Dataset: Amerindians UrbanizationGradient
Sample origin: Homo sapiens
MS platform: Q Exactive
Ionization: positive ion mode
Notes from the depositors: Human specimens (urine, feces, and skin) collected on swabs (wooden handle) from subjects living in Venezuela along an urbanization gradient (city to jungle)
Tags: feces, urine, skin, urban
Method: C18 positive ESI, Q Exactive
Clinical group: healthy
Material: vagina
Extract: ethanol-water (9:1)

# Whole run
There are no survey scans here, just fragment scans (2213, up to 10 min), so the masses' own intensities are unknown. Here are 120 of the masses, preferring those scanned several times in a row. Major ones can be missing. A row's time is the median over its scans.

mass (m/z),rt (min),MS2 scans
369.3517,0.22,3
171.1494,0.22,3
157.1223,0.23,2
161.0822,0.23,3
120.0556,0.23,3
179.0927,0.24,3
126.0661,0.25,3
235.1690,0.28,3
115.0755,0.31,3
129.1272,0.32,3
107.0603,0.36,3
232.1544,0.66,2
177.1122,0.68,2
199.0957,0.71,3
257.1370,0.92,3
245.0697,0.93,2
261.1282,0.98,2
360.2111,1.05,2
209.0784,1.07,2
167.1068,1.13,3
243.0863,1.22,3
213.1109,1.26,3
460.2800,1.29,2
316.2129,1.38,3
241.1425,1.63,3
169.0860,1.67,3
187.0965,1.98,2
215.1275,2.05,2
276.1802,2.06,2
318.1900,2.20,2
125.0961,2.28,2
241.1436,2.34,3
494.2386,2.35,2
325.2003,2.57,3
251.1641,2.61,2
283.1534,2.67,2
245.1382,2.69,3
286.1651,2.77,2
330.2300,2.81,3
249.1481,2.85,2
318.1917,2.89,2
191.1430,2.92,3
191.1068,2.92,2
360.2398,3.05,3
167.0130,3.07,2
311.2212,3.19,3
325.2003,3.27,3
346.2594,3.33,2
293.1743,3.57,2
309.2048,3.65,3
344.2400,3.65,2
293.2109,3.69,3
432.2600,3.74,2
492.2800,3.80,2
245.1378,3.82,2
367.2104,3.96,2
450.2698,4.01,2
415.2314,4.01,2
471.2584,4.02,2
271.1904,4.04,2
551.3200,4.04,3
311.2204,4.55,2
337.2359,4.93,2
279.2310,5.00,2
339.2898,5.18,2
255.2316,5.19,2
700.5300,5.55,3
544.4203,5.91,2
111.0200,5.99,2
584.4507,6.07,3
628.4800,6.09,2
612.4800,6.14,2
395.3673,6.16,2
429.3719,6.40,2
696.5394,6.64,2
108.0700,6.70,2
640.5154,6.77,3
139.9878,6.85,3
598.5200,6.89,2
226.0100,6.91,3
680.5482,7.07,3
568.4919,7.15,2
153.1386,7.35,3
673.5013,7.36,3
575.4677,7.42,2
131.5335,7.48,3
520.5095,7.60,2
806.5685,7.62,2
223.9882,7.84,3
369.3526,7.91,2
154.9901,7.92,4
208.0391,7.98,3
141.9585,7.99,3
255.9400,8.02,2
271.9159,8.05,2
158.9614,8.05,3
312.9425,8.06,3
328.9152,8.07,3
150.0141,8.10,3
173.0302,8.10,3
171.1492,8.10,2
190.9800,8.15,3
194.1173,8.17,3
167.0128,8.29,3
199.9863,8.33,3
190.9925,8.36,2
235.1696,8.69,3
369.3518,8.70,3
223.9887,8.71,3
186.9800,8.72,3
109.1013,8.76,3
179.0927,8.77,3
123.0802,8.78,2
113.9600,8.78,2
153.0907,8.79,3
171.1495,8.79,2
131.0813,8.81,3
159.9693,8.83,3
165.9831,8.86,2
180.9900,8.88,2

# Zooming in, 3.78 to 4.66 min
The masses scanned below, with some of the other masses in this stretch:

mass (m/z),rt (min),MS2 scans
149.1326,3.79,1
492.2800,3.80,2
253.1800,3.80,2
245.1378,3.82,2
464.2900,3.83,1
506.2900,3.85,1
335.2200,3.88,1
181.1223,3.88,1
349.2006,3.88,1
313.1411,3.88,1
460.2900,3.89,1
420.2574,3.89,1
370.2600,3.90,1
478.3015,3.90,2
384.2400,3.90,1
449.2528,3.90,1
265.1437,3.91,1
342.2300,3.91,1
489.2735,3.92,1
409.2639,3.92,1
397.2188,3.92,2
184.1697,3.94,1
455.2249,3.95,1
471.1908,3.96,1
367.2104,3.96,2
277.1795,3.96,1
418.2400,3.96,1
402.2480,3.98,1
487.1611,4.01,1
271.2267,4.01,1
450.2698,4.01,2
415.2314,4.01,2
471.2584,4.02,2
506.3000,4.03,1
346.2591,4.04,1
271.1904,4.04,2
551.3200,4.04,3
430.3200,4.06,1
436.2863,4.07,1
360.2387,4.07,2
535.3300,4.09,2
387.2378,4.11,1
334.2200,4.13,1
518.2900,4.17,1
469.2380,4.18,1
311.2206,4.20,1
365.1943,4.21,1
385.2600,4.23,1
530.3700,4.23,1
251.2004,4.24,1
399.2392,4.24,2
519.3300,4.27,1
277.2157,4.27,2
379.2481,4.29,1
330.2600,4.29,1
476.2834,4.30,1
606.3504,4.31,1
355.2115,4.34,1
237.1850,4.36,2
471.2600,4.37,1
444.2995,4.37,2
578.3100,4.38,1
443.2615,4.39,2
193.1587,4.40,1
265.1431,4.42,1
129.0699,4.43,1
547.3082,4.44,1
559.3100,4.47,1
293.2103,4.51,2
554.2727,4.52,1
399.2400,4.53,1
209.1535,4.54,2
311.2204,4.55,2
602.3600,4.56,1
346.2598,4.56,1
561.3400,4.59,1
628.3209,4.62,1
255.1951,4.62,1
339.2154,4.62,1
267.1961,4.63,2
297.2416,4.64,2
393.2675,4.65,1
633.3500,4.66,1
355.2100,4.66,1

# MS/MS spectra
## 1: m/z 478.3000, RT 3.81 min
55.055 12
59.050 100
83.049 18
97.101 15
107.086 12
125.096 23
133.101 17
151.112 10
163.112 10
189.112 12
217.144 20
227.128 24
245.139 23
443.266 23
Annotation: Ion C23H44NO9+, likely [M+NH4]+ of C23H40O9; structure open. This scan alone may not settle the call.
Peaks:
- 55.055 C4H7+
- 59.050 C3H7O+
- 83.049 C5H7O+
- 97.101 C7H13+
- 107.086 C8H11+
- 151.112 C10H15O+
- 163.112 C11H15O+
- 189.112 C9H17O4+
- 217.144 C11H21O4+
- 227.128 C12H19O4+
- 245.139 C12H21O5+
- 443.266 C23H39O8+ (H2O + NH3 lost)

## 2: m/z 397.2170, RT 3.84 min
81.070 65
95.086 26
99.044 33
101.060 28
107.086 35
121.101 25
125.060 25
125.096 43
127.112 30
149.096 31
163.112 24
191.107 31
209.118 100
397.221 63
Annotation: By mass alone: 107.086 C8H11+, 95.086 C7H11+, 81.070 C6H9+. Formula candidates: C16H33N2O9+ 0.10. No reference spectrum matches.

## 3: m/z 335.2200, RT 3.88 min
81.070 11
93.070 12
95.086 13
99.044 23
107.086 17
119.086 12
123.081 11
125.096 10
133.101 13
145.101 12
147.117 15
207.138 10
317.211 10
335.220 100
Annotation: Ion formula C20H31O4+; adduct and structure open. This scan alone may not settle the call.
Peaks:
- 81.070 C6H9+
- 93.070 C7H9+
- 95.086 C7H11+
- 99.044 C5H7O2+
- 107.086 C8H11+
- 119.086 C9H11+
- 145.101 C11H13+ (C9H18O4 lost)
- 147.117 C11H15+ (C9H16O4 lost)
- 207.138 C13H19O2+ (C7H12O2 lost)
- 317.211 C20H29O3+ (H2O lost)
- 335.220 C20H31O4+ (precursor)

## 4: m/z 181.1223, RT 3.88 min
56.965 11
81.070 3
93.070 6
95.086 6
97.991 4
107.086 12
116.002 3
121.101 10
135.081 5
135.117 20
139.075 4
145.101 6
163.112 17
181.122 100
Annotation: Likely Dihydroactinidiolide, CC1(C)CCCC2(C)OC(=O)C=C12 (C11H16O2, [M+H]+). Likely class: Benzofurans.
Chance of each structure for C11H16O2 [M+H]+:
- 81% Dihydroactinidiolide, CC1(C)CCCC2(C)OC(=O)C=C12
- 19% none of these
Peaks:
- 81.070 C6H9+ (C5H8O2 lost)
- 93.070 C7H9+ (C4H8O2 lost)
- 95.086 C7H11+ (C4H6O2 lost)
- 107.086 C8H11+ (C3H6O2 lost)
- 135.117 C10H15+ (CH2O2 lost)
- 139.075 C8H11O2+ (C3H6 lost)
- 145.101 C11H13+ (2 H2O lost)
- 163.112 C11H15O+ (H2O lost)
- 181.122 C11H17O2+ (precursor)

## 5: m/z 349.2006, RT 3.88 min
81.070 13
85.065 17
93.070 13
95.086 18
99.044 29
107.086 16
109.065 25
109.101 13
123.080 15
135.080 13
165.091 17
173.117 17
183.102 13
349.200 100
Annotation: Ion formula C20H29O5+; adduct and structure open. This scan alone may not settle the call.
Peaks:
- 81.070 C6H9+
- 85.065 C5H9O+
- 93.070 C7H9+
- 95.086 C7H11+
- 99.044 C5H7O2+
- 107.086 C8H11+
- 109.065 C7H9O+
- 109.101 C8H13+
- 165.091 C10H13O2+ (C10H16O3 lost)
- 173.117 C9H17O3+ (C11H12O2 lost)
- 183.102 C10H15O3+ (C10H14O2 lost)
- 349.200 C20H29O5+ (precursor)

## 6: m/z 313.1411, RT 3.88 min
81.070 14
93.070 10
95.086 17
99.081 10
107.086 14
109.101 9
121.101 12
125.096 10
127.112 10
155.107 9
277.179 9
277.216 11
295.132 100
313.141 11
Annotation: Precursor loses H2O to 295.132. Formula candidates: C19H21O4+ 0.69; C17H22NaO4+ 0.15. Assuming C19H21O4+: assigned product ions: 295.132 C19H19O3+, 155.107 C9H15O2+, 127.112 C8H15O+, 109.101 C8H13+, 107.086 C8H11+, 99.081 C6H11O+, 95.086 C7H11+, 93.070 C7H9+, 81.070 C6H9+. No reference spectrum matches.

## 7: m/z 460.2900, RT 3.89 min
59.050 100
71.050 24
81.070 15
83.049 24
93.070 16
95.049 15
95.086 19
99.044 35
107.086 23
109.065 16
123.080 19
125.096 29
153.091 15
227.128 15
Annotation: Ion C23H42NO8+, likely [M+NH4]+ of C23H38O8; structure open.
Peaks:
- 59.050 C3H7O+
- 71.050 C4H7O+
- 81.070 C6H9+
- 83.049 C5H7O+
- 93.070 C7H9+
- 95.049 C6H7O+
- 95.086 C7H11+
- 99.044 C5H7O2+
- 107.086 C8H11+
- 109.065 C7H9O+
- 153.091 C9H13O2+
- 227.128 C12H19O4+

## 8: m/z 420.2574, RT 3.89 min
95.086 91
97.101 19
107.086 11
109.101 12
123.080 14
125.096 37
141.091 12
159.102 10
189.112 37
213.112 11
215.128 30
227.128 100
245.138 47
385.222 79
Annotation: Best ion formula, uncertain: C20H38NO8+.
Peaks:
- 95.086 C7H11+
- 97.101 C7H13+
- 107.086 C8H11+
- 109.101 C8H13+
- 141.091 C8H13O2+
- 159.102 C8H15O3+
- 189.112 C9H17O4+
- 213.112 C11H17O4+
- 215.128 C11H19O4+
- 227.128 C12H19O4+ (C8H19NO4 lost)
- 245.138 C12H21O5+ (C8H17NO3 lost)
- 385.222 C20H33O7+ (H2O + NH3 lost)

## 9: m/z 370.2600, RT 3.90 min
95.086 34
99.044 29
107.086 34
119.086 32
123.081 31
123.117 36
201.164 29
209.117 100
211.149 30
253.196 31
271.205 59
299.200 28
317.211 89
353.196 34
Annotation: Best ion formula, uncertain: C20H36NO5+.
Peaks:
- 95.086 C7H11+
- 99.044 C5H7O2+
- 107.086 C8H11+
- 119.086 C9H11+
- 123.117 C9H15+
- 201.164 C15H21+
- 209.117 C12H17O3+ (C8H19NO2 lost)
- 253.196 C19H25+
- 271.205 C19H27O+
- 299.200 C20H27O2+
- 317.211 C20H29O3+ (2 H2O + NH3 lost)

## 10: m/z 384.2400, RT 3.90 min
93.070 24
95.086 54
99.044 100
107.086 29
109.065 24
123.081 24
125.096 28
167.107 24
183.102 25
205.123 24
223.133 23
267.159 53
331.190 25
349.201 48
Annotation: Ion C20H34NO6+, likely [M+NH4]+ of C20H30O6; structure open.
Peaks:
- 93.070 C7H9+
- 95.086 C7H11+
- 99.044 C5H7O2+
- 107.086 C8H11+
- 109.065 C7H9O+
- 167.107 C10H15O2+
- 183.102 C10H15O3+
- 205.123 C13H17O2+ (C7H17NO4 lost)
- 223.133 C13H19O3+ (C7H15NO3 lost)
- 267.159 C15H23O4+ (C5H11NO2 lost)
- 331.190 C20H27O4+ (2 H2O + NH3 lost)
- 349.201 C20H29O5+ (H2O + NH3 lost)

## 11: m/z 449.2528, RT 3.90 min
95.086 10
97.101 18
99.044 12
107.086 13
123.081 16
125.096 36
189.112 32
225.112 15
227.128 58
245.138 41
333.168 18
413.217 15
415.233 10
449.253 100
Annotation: Tentatively Androsterone glucuronide, CC12CCC3C(CCC4CC(OC5OC(C(=O)O)C(O)C(O)C5O)CCC43C)C1CCC2=O or a related isomer (C25H38O8, [M+H-H2O]+). This scan alone may not settle the call.
Peaks:
- 95.086 C7H11+
- 97.101 C7H13+
- 99.044 C5H7O2+
- 107.086 C8H11+
- 189.112 C9H17O4+
- 225.112 C12H17O4+
- 227.128 C12H19O4+
- 245.138 C12H21O5+
- 333.168 C19H25O5+ (C6H12O2 lost)
- 449.253 C25H37O7+ (precursor)

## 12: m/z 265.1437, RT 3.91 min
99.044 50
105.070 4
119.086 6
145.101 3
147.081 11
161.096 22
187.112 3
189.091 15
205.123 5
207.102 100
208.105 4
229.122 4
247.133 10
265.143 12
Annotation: Ion formula C15H21O4+; adduct and structure open.
Peaks:
- 99.044 C5H7O2+ (C10H14O2 lost)
- 119.086 C9H11+ (C6H10O4 lost)
- 147.081 C10H11O+ (C5H10O3 lost)
- 161.096 C11H13O+ (C4H8O3 lost)
- 189.091 C12H13O2+ (C3H8O2 lost)
- 205.123 C13H17O2+ (C2H4O2 lost)
- 207.102 C12H15O3+ (C3H6O lost)
- 247.133 C15H19O3+ (H2O lost)
- 265.143 C15H21O4+ (precursor)

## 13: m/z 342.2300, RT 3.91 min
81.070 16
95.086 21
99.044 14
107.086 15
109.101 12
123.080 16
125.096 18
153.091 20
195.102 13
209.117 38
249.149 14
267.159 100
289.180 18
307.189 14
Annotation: By mass alone: 109.101 C8H13+, 107.086 C8H11+, 95.086 C7H11+, 81.070 C6H9+. Formula candidates: C18H32NO5+ 0.45. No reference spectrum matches.

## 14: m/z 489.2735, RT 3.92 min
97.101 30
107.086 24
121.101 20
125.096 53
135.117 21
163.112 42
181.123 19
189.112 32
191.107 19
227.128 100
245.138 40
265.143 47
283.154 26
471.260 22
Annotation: Ion formula C24H41O10+; adduct and structure open.
Peaks:
- 97.101 C7H13+
- 107.086 C8H11+
- 135.117 C10H15+
- 163.112 C11H15O+
- 181.123 C11H17O2+
- 189.112 C9H17O4+
- 191.107 C12H15O2+
- 227.128 C12H19O4+
- 245.138 C12H21O5+
- 265.143 C15H21O4+
- 283.154 C15H23O5+
- 471.260 C24H39O9+ (H2O lost)

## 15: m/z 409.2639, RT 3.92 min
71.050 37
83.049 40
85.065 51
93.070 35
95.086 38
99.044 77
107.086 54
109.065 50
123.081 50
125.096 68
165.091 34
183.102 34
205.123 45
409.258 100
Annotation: By mass alone: 107.086 C8H11+, 95.086 C7H11+, 93.070 C7H9+. Formula candidates: C20H41O6S+ 0.21. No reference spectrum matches.

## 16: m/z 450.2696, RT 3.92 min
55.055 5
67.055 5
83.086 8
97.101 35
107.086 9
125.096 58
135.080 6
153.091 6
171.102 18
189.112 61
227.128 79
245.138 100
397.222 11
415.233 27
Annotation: Best ion formula, uncertain: C21H40NO9+.
Peaks:
- 55.055 C4H7+
- 67.055 C5H7+
- 83.086 C6H11+
- 97.101 C7H13+
- 107.086 C8H11+
- 153.091 C9H13O2+
- 171.102 C9H15O3+
- 189.112 C9H17O4+
- 227.128 C12H19O4+
- 245.138 C12H21O5+
- 397.222 C21H33O7+ (2 H2O + NH3 lost)
- 415.233 C21H35O8+ (H2O + NH3 lost)

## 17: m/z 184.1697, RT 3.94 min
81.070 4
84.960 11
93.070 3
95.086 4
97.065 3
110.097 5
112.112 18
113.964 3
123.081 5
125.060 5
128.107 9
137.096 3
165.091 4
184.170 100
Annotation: Ion C11H22NO+, likely [M+H]+ of C11H21NO; structure open.
Peaks:
- 81.070 C6H9+ (C5H13NO lost)
- 93.070 C7H9+
- 95.086 C7H11+ (C4H11NO lost)
- 97.065 C6H9O+ (C5H13N lost)
- 110.097 C7H12N+ (C4H10O lost)
- 112.112 C7H14N+ (C4H8O lost)
- 128.107 C7H14NO+ (C4H8 lost)
- 184.170 C11H22NO+ (precursor)

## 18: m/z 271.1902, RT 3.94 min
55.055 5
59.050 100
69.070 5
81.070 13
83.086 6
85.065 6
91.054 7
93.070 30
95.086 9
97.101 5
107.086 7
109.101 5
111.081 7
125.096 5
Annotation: Ion C15H27O4+, likely [M+H]+ of C15H26O4; structure open.
Peaks:
- 55.055 C4H7+
- 59.050 C3H7O+
- 69.070 C5H9+
- 81.070 C6H9+ (C9H18O4 lost)
- 83.086 C6H11+ (C9H16O4 lost)
- 85.065 C5H9O+ (C10H18O3 lost)
- 91.054 C7H7+
- 93.070 C7H9+ (C8H18O4 lost)
- 95.086 C7H11+ (C8H16O4 lost)
- 97.101 C7H13+ (C8H14O4 lost)
- 107.086 C8H11+ (C7H16O4 lost)
- 109.101 C8H13+ (C7H14O4 lost)
- 111.081 C7H11O+ (C8H16O3 lost)

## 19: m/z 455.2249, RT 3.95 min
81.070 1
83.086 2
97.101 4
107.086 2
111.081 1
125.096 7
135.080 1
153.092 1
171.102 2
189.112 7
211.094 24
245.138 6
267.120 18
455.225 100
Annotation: Best ion formula, uncertain: C21H36NaO9+.
Peaks:
- 83.086 C6H11+
- 97.101 C7H13+
- 107.086 C8H11+
- 171.102 C9H15O3+
- 189.112 C9H17O4+
- 211.094 C9H16NaO4+
- 245.138 C12H21O5+
- 267.120 C12H20NaO5+ (C9H16O4 lost)
- 455.225 C21H36NaO9+ (precursor)

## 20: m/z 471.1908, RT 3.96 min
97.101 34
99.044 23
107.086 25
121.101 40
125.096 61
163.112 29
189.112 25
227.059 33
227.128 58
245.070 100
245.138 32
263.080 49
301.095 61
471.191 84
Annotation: By mass alone: 107.086 C8H11+, 97.101 C7H13+. Formula: undetermined. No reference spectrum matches.

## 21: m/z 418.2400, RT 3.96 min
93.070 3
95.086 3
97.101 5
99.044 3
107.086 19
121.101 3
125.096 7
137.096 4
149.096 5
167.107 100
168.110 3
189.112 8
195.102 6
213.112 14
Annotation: Best ion formula, uncertain: C20H36NO8+.
Peaks:
- 97.101 C7H13+
- 107.086 C8H11+
- 137.096 C9H13O+
- 167.107 C10H15O2+
- 189.112 C9H17O4+
- 195.102 C11H15O3+
- 213.112 C11H17O4+

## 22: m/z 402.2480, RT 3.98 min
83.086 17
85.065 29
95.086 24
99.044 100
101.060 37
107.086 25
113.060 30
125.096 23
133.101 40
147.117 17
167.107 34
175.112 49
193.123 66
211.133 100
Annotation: Ion C20H36NO7+, likely [M+NH4]+ of C20H32O7; structure open.
Peaks:
- 83.086 C6H11+
- 85.065 C5H9O+
- 95.086 C7H11+
- 99.044 C5H7O2+
- 101.060 C5H9O2+
- 107.086 C8H11+
- 113.060 C6H9O2+
- 147.117 C11H15+
- 167.107 C10H15O2+
- 175.112 C12H15O+
- 193.123 C12H17O2+
- 211.133 C12H19O3+ (C8H17NO4 lost)

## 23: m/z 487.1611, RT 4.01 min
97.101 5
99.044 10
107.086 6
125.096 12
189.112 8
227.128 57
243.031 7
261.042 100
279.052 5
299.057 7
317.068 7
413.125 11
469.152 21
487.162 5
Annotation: Precursor loses H2O to 469.152. By mass alone: 107.086 C8H11+, 97.101 C7H13+. Formula candidates: C26H23N4O6+ 0.21. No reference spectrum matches.

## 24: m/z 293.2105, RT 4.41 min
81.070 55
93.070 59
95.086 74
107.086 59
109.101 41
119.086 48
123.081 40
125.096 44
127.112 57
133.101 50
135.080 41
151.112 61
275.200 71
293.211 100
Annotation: Ion formula C18H29O3+; adduct and structure open. Likely class: Fatty Acyls. This scan alone may not settle the call.
Peaks:
- 81.070 C6H9+
- 93.070 C7H9+
- 95.086 C7H11+ (C11H18O3 lost)
- 107.086 C8H11+ (C10H18O3 lost)
- 109.101 C8H13+ (C10H16O3 lost)
- 119.086 C9H11+ (C9H18O3 lost)
- 127.112 C8H15O+ (C10H14O2 lost)
- 151.112 C10H15O+ (C8H14O2 lost)
- 275.200 C18H27O2+ (H2O lost)
- 293.211 C18H29O3+ (precursor)

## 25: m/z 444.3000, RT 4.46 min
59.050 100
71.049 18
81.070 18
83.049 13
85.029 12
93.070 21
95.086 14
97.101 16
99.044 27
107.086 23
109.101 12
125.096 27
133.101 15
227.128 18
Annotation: By mass alone: 109.101 C8H13+, 107.086 C8H11+, 97.101 C7H13+, 95.086 C7H11+, 93.070 C7H9+, 85.029 C4H5O2+, 81.070 C6H9+, 59.050 C3H7O+. Formula: undetermined. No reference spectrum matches.

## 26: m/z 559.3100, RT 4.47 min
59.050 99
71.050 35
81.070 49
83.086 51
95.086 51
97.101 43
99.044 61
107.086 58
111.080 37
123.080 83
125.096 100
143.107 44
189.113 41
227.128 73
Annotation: By mass alone: 107.086 C8H11+, 97.101 C7H13+, 95.086 C7H11+, 83.086 C6H11+, 81.070 C6H9+, 59.050 C3H7O+. Formula candidates: C28H47O11+ 0.22. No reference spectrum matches.

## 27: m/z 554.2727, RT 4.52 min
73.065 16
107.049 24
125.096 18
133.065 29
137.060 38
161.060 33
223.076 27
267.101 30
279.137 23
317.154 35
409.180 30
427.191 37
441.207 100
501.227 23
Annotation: Ion C31H40NO8+, likely [M+NH4]+ of C31H36O8; structure open. This scan alone may not settle the call.
Peaks:
- 73.065 C4H9O+
- 107.049 C7H7O+
- 133.065 C9H9O+
- 137.060 C8H9O2+
- 161.060 C10H9O2+
- 223.076 C15H11O2+
- 267.101 C17H15O3+
- 279.137 C19H19O2+
- 317.154 C22H21O2+
- 409.180 C28H25O3+
- 427.191 C28H27O4+
- 441.207 C29H29O4+
- 501.227 C31H33O6+ (2 H2O + NH3 lost)

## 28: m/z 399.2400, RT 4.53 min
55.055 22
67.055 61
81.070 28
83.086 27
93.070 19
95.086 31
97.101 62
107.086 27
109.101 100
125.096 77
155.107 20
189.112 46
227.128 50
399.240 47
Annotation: Best ion formula, uncertain: C21H35O7+. This scan alone may not settle the call.
Peaks:
- 55.055 C4H7+
- 67.055 C5H7+
- 81.070 C6H9+
- 83.086 C6H11+
- 93.070 C7H9+
- 95.086 C7H11+
- 97.101 C7H13+
- 107.086 C8H11+
- 109.101 C8H13+
- 155.107 C9H15O2+
- 189.112 C9H17O4+
- 227.128 C12H19O4+ (C9H16O3 lost)
- 399.240 C21H35O7+ (precursor)

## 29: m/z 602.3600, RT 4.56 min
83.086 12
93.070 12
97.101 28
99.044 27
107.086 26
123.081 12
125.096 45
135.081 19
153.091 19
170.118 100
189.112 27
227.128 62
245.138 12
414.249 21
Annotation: By mass alone: 107.086 C8H11+, 97.101 C7H13+, 93.070 C7H9+, 83.086 C6H11+. Formula: undetermined. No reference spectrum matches.

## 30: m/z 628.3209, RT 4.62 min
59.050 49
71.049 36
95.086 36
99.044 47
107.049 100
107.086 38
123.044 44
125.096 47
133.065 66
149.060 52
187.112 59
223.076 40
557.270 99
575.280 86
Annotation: By mass alone: 107.086 C8H11+, 95.086 C7H11+, 59.050 C3H7O+. Formula: undetermined. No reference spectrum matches.

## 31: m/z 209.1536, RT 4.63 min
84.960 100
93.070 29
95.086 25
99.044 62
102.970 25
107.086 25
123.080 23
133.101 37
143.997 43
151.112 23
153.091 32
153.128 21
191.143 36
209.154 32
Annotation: Ion C13H21O2+, likely [M+H]+ of C13H20O2; structure open.
Chance of each structure for C13H20O2 [M+H]+:
- 10% CC(=O)C=CC12OC1(C)CCCC2(C)C
- 6% CC(=O)C=CC1C(C)=CC(O)CC1(C)C
- 84% none of these
Peaks:
- 93.070 C7H9+ (C6H12O2 lost)
- 95.086 C7H11+ (C6H10O2 lost)
- 99.044 C5H7O2+ (C8H14 lost)
- 107.086 C8H11+ (C5H10O2 lost)
- 151.112 C10H15O+ (C3H6O lost)
- 153.091 C9H13O2+ (C4H8 lost)
- 153.128 C10H17O+ (C3H4O lost)
- 191.143 C13H19O+ (H2O lost)
- 209.154 C13H21O2+ (precursor)

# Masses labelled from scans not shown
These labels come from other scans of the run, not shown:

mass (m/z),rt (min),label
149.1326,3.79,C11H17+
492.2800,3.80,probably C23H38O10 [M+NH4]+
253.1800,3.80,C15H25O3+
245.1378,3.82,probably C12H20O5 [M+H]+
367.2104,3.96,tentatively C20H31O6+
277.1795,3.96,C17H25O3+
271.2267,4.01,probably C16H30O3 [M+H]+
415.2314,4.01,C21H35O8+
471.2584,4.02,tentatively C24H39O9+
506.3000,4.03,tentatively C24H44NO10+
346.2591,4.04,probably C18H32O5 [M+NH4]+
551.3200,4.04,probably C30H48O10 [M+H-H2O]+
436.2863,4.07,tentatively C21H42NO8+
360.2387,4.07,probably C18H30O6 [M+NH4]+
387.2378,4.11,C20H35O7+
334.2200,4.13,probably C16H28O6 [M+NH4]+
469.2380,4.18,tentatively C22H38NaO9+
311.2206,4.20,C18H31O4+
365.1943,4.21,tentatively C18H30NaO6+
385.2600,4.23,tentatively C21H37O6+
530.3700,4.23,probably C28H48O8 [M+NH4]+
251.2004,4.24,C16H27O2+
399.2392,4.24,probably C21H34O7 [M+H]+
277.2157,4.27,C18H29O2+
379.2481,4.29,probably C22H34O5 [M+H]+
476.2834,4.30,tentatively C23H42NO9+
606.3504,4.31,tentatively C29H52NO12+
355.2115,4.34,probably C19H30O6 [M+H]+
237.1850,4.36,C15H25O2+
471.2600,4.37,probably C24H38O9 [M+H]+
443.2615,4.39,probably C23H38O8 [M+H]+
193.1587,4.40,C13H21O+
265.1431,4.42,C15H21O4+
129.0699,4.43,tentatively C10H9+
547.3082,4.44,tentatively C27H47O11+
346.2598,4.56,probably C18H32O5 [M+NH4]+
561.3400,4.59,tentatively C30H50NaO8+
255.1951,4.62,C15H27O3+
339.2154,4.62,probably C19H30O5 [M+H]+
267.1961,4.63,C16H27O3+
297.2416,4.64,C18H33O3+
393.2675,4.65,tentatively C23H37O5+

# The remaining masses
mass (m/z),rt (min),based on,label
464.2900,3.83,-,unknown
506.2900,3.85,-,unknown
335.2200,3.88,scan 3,probably C20H31O4+
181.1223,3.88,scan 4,"likely Dihydroactinidiolide, C11H16O2 [M+H]+"
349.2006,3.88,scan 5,probably C20H29O5+
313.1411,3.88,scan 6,unknown
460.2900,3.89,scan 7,probably C23H38O8 [M+NH4]+
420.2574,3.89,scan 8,tentatively C20H38NO8+
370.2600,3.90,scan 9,tentatively C20H36NO5+
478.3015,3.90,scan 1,probably C23H40O9 [M+NH4]+
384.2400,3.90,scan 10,probably C20H30O6 [M+NH4]+
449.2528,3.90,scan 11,"tentatively Androsterone glucuronide or an isomer, C25H38O8 [M+H-H2O]+"
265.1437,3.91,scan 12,C15H21O4+
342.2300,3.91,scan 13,unknown
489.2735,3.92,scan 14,C24H41O10+
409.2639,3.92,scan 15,unknown
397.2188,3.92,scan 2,unknown
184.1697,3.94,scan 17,probably C11H21NO [M+H]+
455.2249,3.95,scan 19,tentatively C21H36NaO9+
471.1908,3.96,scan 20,unknown
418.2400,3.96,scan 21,tentatively C20H36NO8+
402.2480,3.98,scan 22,probably C20H32O7 [M+NH4]+
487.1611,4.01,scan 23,unknown
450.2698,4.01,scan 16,tentatively C21H40NO9+
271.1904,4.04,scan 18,probably C15H26O4 [M+H]+
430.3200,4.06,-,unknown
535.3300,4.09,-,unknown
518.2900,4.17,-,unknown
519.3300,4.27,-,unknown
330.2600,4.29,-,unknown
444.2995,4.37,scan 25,unknown
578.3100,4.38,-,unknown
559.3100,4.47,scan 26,unknown
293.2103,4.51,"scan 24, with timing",probably [M+H-2H2O]+ of the molecule that gives 346.2598 (C18H32O5)
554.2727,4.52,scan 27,probably C31H36O8 [M+NH4]+
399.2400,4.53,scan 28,tentatively C21H35O7+
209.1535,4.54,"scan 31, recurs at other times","probably C13H20O2 [M+H]+ (perhaps background, or a peak's tail)"
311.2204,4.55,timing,probably [M+H-H2O]+ of the molecule that gives 346.2598 (C18H32O5)
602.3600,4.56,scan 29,unknown
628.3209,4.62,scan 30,unknown
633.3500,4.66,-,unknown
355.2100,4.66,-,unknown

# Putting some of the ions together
- At 4.56 min, 3 masses probably come from one molecule, C18H32O5: 346.2598 [M+NH4]+, 311.2204 [M+H-H2O]+ and 293.2103 [M+H-2H2O]+.